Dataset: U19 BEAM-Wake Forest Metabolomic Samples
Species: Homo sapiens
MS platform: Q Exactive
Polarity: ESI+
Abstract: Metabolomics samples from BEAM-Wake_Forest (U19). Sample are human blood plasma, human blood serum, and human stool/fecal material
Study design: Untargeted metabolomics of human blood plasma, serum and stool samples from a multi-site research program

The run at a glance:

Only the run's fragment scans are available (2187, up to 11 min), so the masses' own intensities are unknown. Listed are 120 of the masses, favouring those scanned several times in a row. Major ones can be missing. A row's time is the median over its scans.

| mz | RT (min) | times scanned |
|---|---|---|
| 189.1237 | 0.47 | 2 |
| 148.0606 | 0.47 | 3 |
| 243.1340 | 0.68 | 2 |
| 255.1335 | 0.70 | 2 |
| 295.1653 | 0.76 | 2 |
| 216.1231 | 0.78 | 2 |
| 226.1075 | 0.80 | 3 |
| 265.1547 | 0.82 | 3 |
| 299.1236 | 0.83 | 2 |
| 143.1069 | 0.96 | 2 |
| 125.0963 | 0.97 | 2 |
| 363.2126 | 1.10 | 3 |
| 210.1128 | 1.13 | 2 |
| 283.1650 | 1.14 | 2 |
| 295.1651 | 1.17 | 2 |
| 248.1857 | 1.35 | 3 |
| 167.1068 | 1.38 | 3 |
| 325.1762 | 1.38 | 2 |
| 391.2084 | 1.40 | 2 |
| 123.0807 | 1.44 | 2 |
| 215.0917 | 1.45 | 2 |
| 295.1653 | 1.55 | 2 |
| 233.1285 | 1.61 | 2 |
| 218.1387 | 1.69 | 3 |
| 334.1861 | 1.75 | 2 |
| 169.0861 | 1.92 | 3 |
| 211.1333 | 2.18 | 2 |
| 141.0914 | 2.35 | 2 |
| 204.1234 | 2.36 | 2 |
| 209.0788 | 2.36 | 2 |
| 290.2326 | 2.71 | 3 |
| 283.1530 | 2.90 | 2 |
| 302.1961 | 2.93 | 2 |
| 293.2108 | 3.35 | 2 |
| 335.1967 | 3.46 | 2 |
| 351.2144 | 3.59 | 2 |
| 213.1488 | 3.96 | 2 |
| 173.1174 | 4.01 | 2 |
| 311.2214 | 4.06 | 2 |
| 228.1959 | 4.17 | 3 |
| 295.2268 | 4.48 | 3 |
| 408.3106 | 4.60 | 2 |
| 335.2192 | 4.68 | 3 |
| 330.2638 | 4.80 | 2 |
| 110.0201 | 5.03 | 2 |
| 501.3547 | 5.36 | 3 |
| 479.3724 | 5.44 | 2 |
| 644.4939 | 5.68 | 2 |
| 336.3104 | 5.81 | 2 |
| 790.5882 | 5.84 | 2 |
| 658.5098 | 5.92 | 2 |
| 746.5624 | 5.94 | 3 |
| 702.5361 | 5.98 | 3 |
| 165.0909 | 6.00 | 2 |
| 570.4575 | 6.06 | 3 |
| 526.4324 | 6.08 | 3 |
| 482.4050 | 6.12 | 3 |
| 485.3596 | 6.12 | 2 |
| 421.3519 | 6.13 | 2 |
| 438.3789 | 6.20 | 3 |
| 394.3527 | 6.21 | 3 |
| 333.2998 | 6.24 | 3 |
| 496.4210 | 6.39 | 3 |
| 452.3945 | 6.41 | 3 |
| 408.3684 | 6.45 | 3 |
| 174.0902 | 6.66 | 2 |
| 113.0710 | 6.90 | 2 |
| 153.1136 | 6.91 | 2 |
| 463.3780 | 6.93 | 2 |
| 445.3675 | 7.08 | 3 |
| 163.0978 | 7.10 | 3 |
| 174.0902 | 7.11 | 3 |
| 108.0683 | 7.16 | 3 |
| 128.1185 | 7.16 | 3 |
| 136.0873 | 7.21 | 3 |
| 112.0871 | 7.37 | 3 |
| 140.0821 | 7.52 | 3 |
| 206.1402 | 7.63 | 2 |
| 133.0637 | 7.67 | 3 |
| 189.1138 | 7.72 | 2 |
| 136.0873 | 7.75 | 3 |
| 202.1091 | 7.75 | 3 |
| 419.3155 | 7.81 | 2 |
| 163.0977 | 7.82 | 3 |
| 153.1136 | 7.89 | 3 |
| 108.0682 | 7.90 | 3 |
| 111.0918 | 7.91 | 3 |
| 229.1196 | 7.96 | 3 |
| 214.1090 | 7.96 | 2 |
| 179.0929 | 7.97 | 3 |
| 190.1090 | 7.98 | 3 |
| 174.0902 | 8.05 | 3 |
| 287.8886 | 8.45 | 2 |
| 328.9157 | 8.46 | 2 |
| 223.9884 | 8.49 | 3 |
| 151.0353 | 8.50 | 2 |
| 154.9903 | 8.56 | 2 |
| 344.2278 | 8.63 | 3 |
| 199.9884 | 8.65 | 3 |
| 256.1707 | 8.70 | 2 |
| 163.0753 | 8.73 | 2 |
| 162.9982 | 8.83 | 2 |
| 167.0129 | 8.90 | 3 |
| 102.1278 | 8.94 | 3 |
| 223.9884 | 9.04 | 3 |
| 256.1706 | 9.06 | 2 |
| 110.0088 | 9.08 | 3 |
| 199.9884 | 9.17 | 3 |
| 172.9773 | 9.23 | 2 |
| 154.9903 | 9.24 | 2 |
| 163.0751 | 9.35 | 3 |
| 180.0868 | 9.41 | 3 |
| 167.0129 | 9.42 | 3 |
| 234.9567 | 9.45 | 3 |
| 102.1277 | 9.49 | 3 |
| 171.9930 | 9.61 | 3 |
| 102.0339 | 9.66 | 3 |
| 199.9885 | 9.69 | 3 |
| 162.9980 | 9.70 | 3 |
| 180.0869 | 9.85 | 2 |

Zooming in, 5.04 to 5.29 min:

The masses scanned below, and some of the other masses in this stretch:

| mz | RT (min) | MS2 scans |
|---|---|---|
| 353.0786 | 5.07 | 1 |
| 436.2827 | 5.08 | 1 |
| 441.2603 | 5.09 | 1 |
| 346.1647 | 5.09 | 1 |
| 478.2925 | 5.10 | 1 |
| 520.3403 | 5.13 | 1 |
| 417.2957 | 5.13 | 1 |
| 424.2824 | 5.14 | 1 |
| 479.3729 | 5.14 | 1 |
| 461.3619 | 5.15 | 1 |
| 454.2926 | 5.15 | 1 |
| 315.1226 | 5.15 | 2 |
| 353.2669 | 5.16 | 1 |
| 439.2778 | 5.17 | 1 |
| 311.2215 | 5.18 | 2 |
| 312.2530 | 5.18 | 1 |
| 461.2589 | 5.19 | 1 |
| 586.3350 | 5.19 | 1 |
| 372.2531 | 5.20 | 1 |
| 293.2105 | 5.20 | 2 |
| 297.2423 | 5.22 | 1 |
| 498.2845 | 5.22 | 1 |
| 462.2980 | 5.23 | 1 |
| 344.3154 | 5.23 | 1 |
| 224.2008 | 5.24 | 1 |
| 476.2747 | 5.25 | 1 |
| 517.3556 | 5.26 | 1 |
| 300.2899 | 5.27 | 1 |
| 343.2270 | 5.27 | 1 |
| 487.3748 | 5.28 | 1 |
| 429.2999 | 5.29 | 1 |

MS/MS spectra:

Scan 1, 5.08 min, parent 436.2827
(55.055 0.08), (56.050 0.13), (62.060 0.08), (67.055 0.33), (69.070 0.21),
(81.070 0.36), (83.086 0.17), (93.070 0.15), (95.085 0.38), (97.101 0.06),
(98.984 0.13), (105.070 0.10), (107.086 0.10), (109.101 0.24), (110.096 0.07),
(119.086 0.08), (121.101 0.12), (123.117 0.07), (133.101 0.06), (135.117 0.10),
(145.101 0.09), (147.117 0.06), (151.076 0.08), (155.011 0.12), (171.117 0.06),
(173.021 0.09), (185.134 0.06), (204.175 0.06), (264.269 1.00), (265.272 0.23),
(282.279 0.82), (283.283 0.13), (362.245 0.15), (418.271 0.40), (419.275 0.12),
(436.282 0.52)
Probably LPE O-16:2, C21H42NO6P, as [M+H]+.
Fragment ions:
  55.055 = C4H7+
  56.050 = C3H6N+
  62.060 = C2H8NO+
  67.055 = C5H7+
  69.070 = C5H9+
  81.070 = C6H9+
  83.086 = C6H11+
  93.070 = C7H9+
  95.085 = C7H11+
  97.101 = C7H13+
  98.984 = H4O4P+
  105.070 = C8H9+
  107.086 = C8H11+
  109.101 = C8H13+
  110.096 = C7H12N+
  119.086 = C9H11+
  121.101 = C9H13+
  123.117 = C9H15+
  133.101 = C10H13+
  135.117 = C10H15+
  145.101 = C11H13+
  147.117 = C11H15+
  151.076 = C9H11O2+
  155.011 = C3H8O5P+
  171.117 = C13H15+
  173.021 = C3H10O6P+
  185.134 = C14H17+
  204.175 = C14H22N+
  264.269 = C18H34N+
  282.279 = C18H36NO+
  362.245 = C18H37NO4P+ loss of C3H6O2
  418.271 = C21H41NO5P+ loss of H2O
  436.282 = C21H43NO6P+ (precursor)

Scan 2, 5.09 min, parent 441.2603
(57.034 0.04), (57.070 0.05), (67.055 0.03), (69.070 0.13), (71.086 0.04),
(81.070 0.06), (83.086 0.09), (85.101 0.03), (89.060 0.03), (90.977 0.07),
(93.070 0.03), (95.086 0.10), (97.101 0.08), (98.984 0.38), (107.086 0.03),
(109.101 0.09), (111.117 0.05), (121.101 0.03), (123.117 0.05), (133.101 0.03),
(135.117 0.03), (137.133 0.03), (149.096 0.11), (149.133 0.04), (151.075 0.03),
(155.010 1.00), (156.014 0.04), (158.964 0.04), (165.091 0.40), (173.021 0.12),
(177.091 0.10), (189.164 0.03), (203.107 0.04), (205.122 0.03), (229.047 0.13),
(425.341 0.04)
A weak lead: LPG O-14:1, C20H41O8P, [M+H]+.
Fragment ions:
  57.070 = C4H9+
  69.070 = C5H9+
  81.070 = C6H9+
  83.086 = C6H11+
  95.086 = C7H11+
  97.101 = C7H13+
  98.984 = H4O4P+
  109.101 = C8H13+
  111.117 = C8H15+
  123.117 = C9H15+
  149.096 = C10H13O+
  155.010 = C3H8O5P+
  165.091 = C10H13O2+
  173.021 = C3H10O6P+
  177.091 = C11H13O2+
  203.107 = C13H15O2+
  229.047 = C6H14O7P+

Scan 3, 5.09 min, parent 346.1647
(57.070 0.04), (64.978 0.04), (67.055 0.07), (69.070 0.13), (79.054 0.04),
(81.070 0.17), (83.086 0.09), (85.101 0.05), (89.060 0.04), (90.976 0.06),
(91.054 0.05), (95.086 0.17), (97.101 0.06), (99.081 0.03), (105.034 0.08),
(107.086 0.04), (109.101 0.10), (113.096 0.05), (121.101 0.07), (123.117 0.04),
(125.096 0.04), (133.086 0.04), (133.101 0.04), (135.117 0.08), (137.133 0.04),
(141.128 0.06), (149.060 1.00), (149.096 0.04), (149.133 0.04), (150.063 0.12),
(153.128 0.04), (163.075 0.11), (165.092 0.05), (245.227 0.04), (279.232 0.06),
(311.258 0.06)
C19H24NO5+; most likely C19H20O5 as [M+NH4]+. No structure assigned.
Possible structures for C19H20O5 [M+NH4]+ (probability):
  3-(2-benzoyloxyethoxy)propyl benzoate, O=C(OCCCOCCOC(=O)c1ccccc1)c1ccccc1 7%
  2-(2-benzoyloxypropoxy)ethyl benzoate, CC(COCCOC(=O)c1ccccc1)OC(=O)c1ccccc1 6%
  not listed 87%
Fragment ions:
  67.055 = C5H7+
  69.070 = C5H9+
  81.070 = C6H9+
  83.086 = C6H11+
  85.101 = C6H13+
  91.054 = C7H7+
  95.086 = C7H11+
  97.101 = C7H13+
  105.034 = C7H5O+
  107.086 = C8H11+
  109.101 = C8H13+
  113.096 = C7H13O+
  121.101 = C9H13+
  133.101 = C10H13+
  135.117 = C10H15+
  141.128 = C9H17O+
  149.060 = C9H9O2+
  163.075 = C10H11O2+
  165.092 = C10H13O2+

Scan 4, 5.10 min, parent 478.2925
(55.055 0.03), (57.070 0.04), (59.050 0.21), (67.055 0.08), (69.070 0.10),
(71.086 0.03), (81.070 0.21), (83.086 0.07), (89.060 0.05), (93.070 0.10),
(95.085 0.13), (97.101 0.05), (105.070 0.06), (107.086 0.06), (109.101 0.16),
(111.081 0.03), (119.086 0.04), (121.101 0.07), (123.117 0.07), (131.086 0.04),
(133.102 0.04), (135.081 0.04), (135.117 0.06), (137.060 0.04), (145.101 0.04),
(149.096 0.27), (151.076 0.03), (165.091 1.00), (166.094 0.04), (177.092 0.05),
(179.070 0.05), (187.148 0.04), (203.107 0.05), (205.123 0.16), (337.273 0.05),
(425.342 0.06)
The ion is C23H45NO7P+. Class: Glycerophospholipids. This scan alone may not settle the call.
Fragment ions:
  57.070 = C4H9+
  59.050 = C3H7O+
  67.055 = C5H7+
  69.070 = C5H9+
  81.070 = C6H9+
  83.086 = C6H11+
  89.060 = C4H9O2+
  93.070 = C7H9+
  95.085 = C7H11+
  97.101 = C7H13+
  105.070 = C8H9+
  107.086 = C8H11+
  109.101 = C8H13+
  119.086 = C9H11+
  121.101 = C9H13+
  123.117 = C9H15+
  131.086 = C10H11+
  135.117 = C10H15+
  149.096 = C10H13O+
  165.091 = C10H13O2+
  177.092 = C11H13O2+
  179.070 = C10H11O3+
  203.107 = C13H15O2+
  205.123 = C13H17O2+
  337.273 = C21H37O3+

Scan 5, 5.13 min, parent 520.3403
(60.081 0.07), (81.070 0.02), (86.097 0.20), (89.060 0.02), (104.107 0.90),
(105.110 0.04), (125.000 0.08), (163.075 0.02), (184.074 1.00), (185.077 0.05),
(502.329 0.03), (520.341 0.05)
lysophosphatidylcholine; LPC 18:2; C26H50NO7P; [M+H]+.
Fragment ions:
  60.081 = C3H10N+
  86.097 = C5H12N+
  104.107 = C5H14NO+
  125.000 = C2H6O4P+
  184.074 = C5H15NO4P+
  520.341 = C26H51NO7P+ (precursor)

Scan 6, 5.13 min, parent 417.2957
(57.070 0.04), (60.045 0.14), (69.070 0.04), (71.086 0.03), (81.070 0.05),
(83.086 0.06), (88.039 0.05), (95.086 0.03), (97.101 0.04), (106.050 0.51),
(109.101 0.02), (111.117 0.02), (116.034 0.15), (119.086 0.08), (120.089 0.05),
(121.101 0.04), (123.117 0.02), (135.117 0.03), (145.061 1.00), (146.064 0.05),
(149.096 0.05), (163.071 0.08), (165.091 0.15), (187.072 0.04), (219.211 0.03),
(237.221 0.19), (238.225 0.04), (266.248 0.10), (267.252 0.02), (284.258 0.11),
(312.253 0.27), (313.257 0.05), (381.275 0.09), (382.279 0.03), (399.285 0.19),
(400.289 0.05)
C21H41N2O6+; most likely C21H40N2O6 as [M+H]+. No structure assigned. Class: Carboxylic acids and derivatives.
Possible structures for C21H40N2O6 [M+H]+ (probability):
  CCCCCCCCCCCCCC(O)CC(=O)NCC(=O)NC(CO)C(=O)O (in silico) 15%
  CC(C)CCCCCCCCCCC(O)CC(=O)NCC(=O)NC(CO)C(=O)O (in silico) 6%
  not listed 79%
Fragment ions:
  60.045 = C2H6NO+
  69.070 = C5H9+
  81.070 = C6H9+
  83.086 = C6H11+
  88.039 = C3H6NO2+
  97.101 = C7H13+
  106.050 = C3H8NO3+
  116.034 = C4H6NO3+
  119.086 = C9H11+
  145.061 = C5H9N2O3+
  149.096 = C10H13O+
  163.071 = C5H11N2O4+
  165.091 = C10H13O2+
  237.221 = C16H29O+
  266.248 = C17H32NO+
  284.258 = C17H34NO2+
  312.253 = C18H34NO3+
  381.275 = C21H37N2O4+ loss of 2 H2O
  399.285 = C21H39N2O5+ loss of H2O

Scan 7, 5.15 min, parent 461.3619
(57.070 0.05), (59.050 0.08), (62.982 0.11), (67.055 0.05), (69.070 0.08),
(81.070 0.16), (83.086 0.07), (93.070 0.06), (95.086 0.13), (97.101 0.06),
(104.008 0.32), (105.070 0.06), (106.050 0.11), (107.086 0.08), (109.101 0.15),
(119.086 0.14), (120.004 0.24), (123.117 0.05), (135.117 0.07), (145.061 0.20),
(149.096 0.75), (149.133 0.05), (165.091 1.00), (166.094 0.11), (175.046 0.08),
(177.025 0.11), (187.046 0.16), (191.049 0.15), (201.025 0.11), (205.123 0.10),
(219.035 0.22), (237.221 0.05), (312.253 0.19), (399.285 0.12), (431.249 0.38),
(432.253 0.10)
Ion formula probably C29H49O4+.

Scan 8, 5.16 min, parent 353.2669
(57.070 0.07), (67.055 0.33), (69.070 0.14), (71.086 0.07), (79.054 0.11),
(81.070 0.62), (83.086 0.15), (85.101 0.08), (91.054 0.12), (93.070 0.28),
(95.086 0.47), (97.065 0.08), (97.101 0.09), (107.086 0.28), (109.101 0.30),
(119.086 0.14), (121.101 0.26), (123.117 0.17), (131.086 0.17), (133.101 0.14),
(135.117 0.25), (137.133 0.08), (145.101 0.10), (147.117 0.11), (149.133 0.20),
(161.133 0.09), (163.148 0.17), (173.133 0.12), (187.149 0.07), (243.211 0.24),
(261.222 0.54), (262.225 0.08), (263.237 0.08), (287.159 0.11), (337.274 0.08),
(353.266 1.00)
Fragments with one fitting formula: 163.148 C12H19+, 161.133 C12H17+, 149.133 C11H17+, 147.117 C11H15+, 145.101 C11H13+, 137.133 C10H17+, 135.117 C10H15+, 133.101 C10H13+, 131.086 C10H11+, 123.117 C9H15+, 121.101 C9H13+, 119.086 C9H11+, 109.101 C8H13+, 107.086 C8H11+, 97.101 C7H13+, 97.065 C6H9O+, 95.086 C7H11+, 93.070 C7H9+, 91.054 C7H7+, 85.101 C6H13+, 83.086 C6H11+, 81.070 C6H9+, 79.054 C6H7+, 71.086 C5H11+, 69.070 C5H9+, 67.055 C5H7+, 57.070 C4H9+. No confident formula. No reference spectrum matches.

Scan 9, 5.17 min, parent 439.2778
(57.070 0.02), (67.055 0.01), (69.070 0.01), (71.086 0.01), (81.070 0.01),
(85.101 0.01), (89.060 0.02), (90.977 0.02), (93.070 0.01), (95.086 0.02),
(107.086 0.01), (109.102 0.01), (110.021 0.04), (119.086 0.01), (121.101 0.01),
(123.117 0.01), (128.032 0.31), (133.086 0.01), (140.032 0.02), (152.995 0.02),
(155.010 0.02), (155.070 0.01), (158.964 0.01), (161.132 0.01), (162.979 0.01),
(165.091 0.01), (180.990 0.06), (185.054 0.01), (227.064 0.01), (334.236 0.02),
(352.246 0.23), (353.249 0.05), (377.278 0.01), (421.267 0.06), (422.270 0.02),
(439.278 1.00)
Appears at about the same time as scan 6, and together they fit one molecule, C21H40N2O6, as [M+H]+ there and [M+Na]+ here. That would make the ion C21H40N2NaO6+.
Possible structures for C21H40N2O6 [M+Na]+ (probability):
  CCCCCCCCCCCCCC(O)CC(=O)NCC(=O)NC(CO)C(=O)O (in silico) 7%
  CC(C)CCCCCCCCCCC(O)CC(=O)NCC(=O)NC(CO)C(=O)O (in silico) 5%
  not listed 88%
Fragment ions:
  57.070 = C4H9+
  93.070 = C7H9+
  95.086 = C7H11+
  110.021 = C3H5NNaO2+
  128.032 = C3H7NNaO3+
  140.032 = C4H7NNaO3+
  165.091 = C10H13O2+
  334.236 = C18H33NNaO3+
  352.246 = C18H35NNaO4+ loss of C3H5NO2
  421.267 = C21H38N2NaO5+ loss of H2O
  439.278 = C21H40N2NaO6+ (precursor)

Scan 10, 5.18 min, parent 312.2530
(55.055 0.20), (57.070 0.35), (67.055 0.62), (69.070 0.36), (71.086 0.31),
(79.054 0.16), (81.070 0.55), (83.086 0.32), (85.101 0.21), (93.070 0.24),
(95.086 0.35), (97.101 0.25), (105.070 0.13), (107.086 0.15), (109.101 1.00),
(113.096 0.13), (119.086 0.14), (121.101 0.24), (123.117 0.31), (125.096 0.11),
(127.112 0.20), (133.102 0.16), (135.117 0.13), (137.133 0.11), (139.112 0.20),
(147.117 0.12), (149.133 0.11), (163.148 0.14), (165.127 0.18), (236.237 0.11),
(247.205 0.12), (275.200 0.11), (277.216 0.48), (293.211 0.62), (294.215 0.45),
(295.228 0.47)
The ion is C18H34NO3+.
Fragment ions:
  55.055 = C4H7+
  57.070 = C4H9+
  67.055 = C5H7+
  69.070 = C5H9+
  71.086 = C5H11+
  79.054 = C6H7+
  81.070 = C6H9+
  83.086 = C6H11+
  85.101 = C6H13+
  93.070 = C7H9+
  95.086 = C7H11+
  97.101 = C7H13+
  105.070 = C8H9+
  107.086 = C8H11+
  109.101 = C8H13+
  113.096 = C7H13O+
  119.086 = C9H11+
  121.101 = C9H13+
  123.117 = C9H15+
  125.096 = C8H13O+
  127.112 = C8H15O+
  133.102 = C10H13+
  135.117 = C10H15+
  137.133 = C10H17+
  139.112 = C9H15O+
  147.117 = C11H15+
  149.133 = C11H17+
  163.148 = C12H19+
  165.127 = C11H17O+
  236.237 = C16H30N+ loss of C2H4O3
  247.205 = C17H27O+
  277.216 = C18H29O2+ loss of H2O + NH3
  295.228 = C18H31O3+ loss of NH3

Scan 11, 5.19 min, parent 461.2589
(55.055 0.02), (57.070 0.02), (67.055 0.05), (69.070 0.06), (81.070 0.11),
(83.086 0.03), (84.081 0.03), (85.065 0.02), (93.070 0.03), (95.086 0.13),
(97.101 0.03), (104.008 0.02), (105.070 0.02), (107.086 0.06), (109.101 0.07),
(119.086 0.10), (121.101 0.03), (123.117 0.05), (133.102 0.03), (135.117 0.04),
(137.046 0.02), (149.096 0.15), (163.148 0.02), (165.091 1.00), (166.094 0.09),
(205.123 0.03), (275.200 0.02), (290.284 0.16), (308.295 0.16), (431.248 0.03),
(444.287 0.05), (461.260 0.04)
Comes out with scan 6, and the two masses fit one molecule, C21H40N2O6, as [M+H]+ there and [M+2Na-H]+ here. From this scan alone: Fragments with one fitting formula: 165.091 C10H13O2+, 149.096 C10H13O+, 119.086 C9H11+, 109.101 C8H13+, 107.086 C8H11+, 95.086 C7H11+, 81.070 C6H9+, 69.070 C5H9+. No confident formula. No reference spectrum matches.

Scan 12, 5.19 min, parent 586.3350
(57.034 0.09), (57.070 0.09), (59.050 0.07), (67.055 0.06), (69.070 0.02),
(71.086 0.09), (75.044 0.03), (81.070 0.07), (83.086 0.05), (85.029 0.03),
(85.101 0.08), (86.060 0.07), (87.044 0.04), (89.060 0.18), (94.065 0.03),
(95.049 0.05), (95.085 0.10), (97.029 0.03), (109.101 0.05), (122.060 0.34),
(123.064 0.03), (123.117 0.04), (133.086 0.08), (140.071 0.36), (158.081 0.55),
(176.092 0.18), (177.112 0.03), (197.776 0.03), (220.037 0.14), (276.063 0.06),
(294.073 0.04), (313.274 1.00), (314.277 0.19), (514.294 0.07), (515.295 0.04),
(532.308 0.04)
C26H53NO11P+; most likely C26H52NO11P as [M+H]+. No structure assigned.
Fragment ions:
  57.034 = C3H5O+
  57.070 = C4H9+
  59.050 = C3H7O+
  67.055 = C5H7+
  71.086 = C5H11+
  81.070 = C6H9+
  83.086 = C6H11+
  85.101 = C6H13+
  86.060 = C4H8NO+
  89.060 = C4H9O2+
  95.049 = C6H7O+
  95.085 = C7H11+
  109.101 = C8H13+
  122.060 = C7H8NO+
  133.086 = C6H13O3+
  140.071 = C7H10NO2+
  158.081 = C7H12NO3+
  176.092 = C7H14NO4+
  220.037 = C7H11NO5P+
  276.063 = C10H15NO6P+
  294.073 = C10H17NO7P+
  313.274 = C19H37O3+
  514.294 = C26H45NO7P+

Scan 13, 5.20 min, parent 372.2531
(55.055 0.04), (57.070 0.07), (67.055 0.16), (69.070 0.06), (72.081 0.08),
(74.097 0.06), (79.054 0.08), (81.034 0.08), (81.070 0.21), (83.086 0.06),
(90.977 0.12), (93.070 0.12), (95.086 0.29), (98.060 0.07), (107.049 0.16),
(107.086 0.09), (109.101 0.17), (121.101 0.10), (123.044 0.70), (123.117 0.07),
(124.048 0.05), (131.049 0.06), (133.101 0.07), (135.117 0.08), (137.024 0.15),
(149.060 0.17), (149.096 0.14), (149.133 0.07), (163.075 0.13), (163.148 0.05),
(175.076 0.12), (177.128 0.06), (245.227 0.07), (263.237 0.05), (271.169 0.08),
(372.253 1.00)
C23H34NO3+; most likely C23H33NO3 as [M+H]+. No structure assigned. Class: Phenols.
Possible structures for C23H33NO3 [M+H]+ (probability):
  O=C(C=CC=CCCCCCCCCc1ccc(O)c(O)c1)N1CCCC1 (in silico) 17%
  not listed 83%
Fragment ions:
  55.055 = C4H7+
  57.070 = C4H9+
  67.055 = C5H7+
  69.070 = C5H9+
  72.081 = C4H10N+
  74.097 = C4H12N+
  79.054 = C6H7+
  81.034 = C5H5O+
  81.070 = C6H9+
  83.086 = C6H11+
  93.070 = C7H9+
  95.086 = C7H11+
  98.060 = C5H8NO+
  107.049 = C7H7O+
  107.086 = C8H11+
  109.101 = C8H13+
  121.101 = C9H13+
  123.044 = C7H7O2+
  123.117 = C9H15+
  131.049 = C9H7O+
  133.101 = C10H13+
  135.117 = C10H15+
  137.024 = C7H5O3+
  149.060 = C9H9O2+
  149.096 = C10H13O+
  149.133 = C11H17+
  163.075 = C10H11O2+
  163.148 = C12H19+
  175.076 = C11H11O2+
  177.128 = C12H17O+
  245.227 = C18H29+
  263.237 = C18H31O+
  271.169 = C18H23O2+
  372.253 = C23H34NO3+ (precursor)

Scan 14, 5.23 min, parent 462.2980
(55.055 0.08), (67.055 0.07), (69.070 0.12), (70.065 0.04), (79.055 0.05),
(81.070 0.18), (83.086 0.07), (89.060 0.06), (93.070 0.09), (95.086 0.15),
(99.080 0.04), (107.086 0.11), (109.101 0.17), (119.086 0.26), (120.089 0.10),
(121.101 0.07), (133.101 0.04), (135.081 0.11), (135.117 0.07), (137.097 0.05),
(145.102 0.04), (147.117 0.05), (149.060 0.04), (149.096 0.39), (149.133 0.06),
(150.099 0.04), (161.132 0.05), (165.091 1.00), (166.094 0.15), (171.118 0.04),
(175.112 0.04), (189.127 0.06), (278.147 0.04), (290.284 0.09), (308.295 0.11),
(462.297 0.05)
Ion formula probably C23H45NO6P+. This ion alone may not settle the call.
Fragment ions:
  55.055 = C4H7+
  67.055 = C5H7+
  69.070 = C5H9+
  79.055 = C6H7+
  81.070 = C6H9+
  83.086 = C6H11+
  93.070 = C7H9+
  95.086 = C7H11+
  99.080 = C6H11O+
  107.086 = C8H11+
  109.101 = C8H13+
  119.086 = C9H11+
  121.101 = C9H13+
  133.101 = C10H13+
  135.081 = C9H11O+
  135.117 = C10H15+
  137.097 = C9H13O+
  145.102 = C11H13+
  147.117 = C11H15+
  149.060 = C9H9O2+
  149.096 = C10H13O+
  149.133 = C11H17+
  161.132 = C12H17+
  165.091 = C10H13O2+
  189.127 = C13H17O+
  290.284 = C20H36N+
  308.295 = C20H38NO+
  462.297 = C23H45NO6P+ (precursor)

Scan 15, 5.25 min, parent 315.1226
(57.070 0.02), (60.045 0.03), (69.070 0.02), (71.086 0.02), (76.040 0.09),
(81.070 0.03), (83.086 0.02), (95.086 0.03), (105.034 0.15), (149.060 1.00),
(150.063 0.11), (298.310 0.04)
[M+H]+ of C18H18O5, probably Diethylene glycol dibenzoate, O=C(OCCOCCOC(=O)c1ccccc1)c1ccccc1.
Possible structures for C18H18O5 [M+H]+ (probability):
  Diethylene glycol dibenzoate, O=C(OCCOCCOC(=O)c1ccccc1)c1ccccc1 82%
  not listed 18%
Fragment ions:
  105.034 = C7H5O+ benzoyl
  149.060 = C9H9O2+ (piece *CCOC(=O)c1ccccc1)

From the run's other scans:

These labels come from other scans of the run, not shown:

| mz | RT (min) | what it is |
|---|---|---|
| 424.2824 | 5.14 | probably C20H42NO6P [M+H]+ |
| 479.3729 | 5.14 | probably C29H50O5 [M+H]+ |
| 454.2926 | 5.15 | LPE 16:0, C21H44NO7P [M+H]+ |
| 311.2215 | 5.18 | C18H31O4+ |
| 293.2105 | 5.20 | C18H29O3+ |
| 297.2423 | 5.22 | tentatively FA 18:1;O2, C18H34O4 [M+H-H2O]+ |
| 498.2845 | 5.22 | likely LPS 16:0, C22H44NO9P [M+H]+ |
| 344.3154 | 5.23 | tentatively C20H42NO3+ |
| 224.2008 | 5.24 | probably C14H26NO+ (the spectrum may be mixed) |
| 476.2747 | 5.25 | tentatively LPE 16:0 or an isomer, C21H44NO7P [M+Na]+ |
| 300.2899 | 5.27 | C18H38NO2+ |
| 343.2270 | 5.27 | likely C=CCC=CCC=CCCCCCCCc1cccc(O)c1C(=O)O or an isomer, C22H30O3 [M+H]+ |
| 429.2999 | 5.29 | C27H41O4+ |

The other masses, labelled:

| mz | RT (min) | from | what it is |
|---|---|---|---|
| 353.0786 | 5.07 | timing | probably [M+K]+ of the molecule that gives 315.1226 (likely Diethylene glycol dibenzoate), usually a lab contaminant |
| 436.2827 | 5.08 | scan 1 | likely LPE O-16:2, C21H42NO6P [M+H]+ |
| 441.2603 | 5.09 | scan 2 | tentatively LPG O-14:1, C20H41O8P [M+H]+ |
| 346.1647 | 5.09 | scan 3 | probably C19H20O5 [M+NH4]+ |
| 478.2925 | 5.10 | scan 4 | probably C23H45NO7P+ |
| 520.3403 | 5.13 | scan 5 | LPC 18:2, C26H50NO7P [M+H]+ |
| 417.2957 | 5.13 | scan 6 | probably C21H40N2O6 [M+H]+ |
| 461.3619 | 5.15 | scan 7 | tentatively C29H49O4+ |
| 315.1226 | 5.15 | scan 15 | likely Diethylene glycol dibenzoate, C18H18O5 [M+H]+, usually a lab contaminant |
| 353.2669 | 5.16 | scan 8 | unlabelled |
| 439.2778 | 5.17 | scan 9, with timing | probably [M+Na]+ of the molecule that gives 417.2957 (C21H40N2O6) |
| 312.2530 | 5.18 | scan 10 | C18H34NO3+ |
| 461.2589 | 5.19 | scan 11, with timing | probably [M+2Na-H]+ of the molecule that gives 417.2957 (C21H40N2O6) |
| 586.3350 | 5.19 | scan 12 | probably C26H52NO11P [M+H]+ |
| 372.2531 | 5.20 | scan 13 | probably C23H33NO3 [M+H]+ |
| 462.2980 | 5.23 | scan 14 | tentatively C23H45NO6P+ |
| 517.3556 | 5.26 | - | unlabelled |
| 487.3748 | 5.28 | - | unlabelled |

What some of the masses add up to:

- At 5.13 min, 3 masses probably come from one molecule, C21H40N2O6: 417.2957 [M+H]+, 439.2778 [M+Na]+ and 461.2589 [M+2Na-H]+.
- At 5.15 min, 2 masses probably come from one molecule, likely Diethylene glycol dibenzoate (C18H18O5), usually a lab contaminant: 315.1226 [M+H]+ and 353.0786 [M+K]+.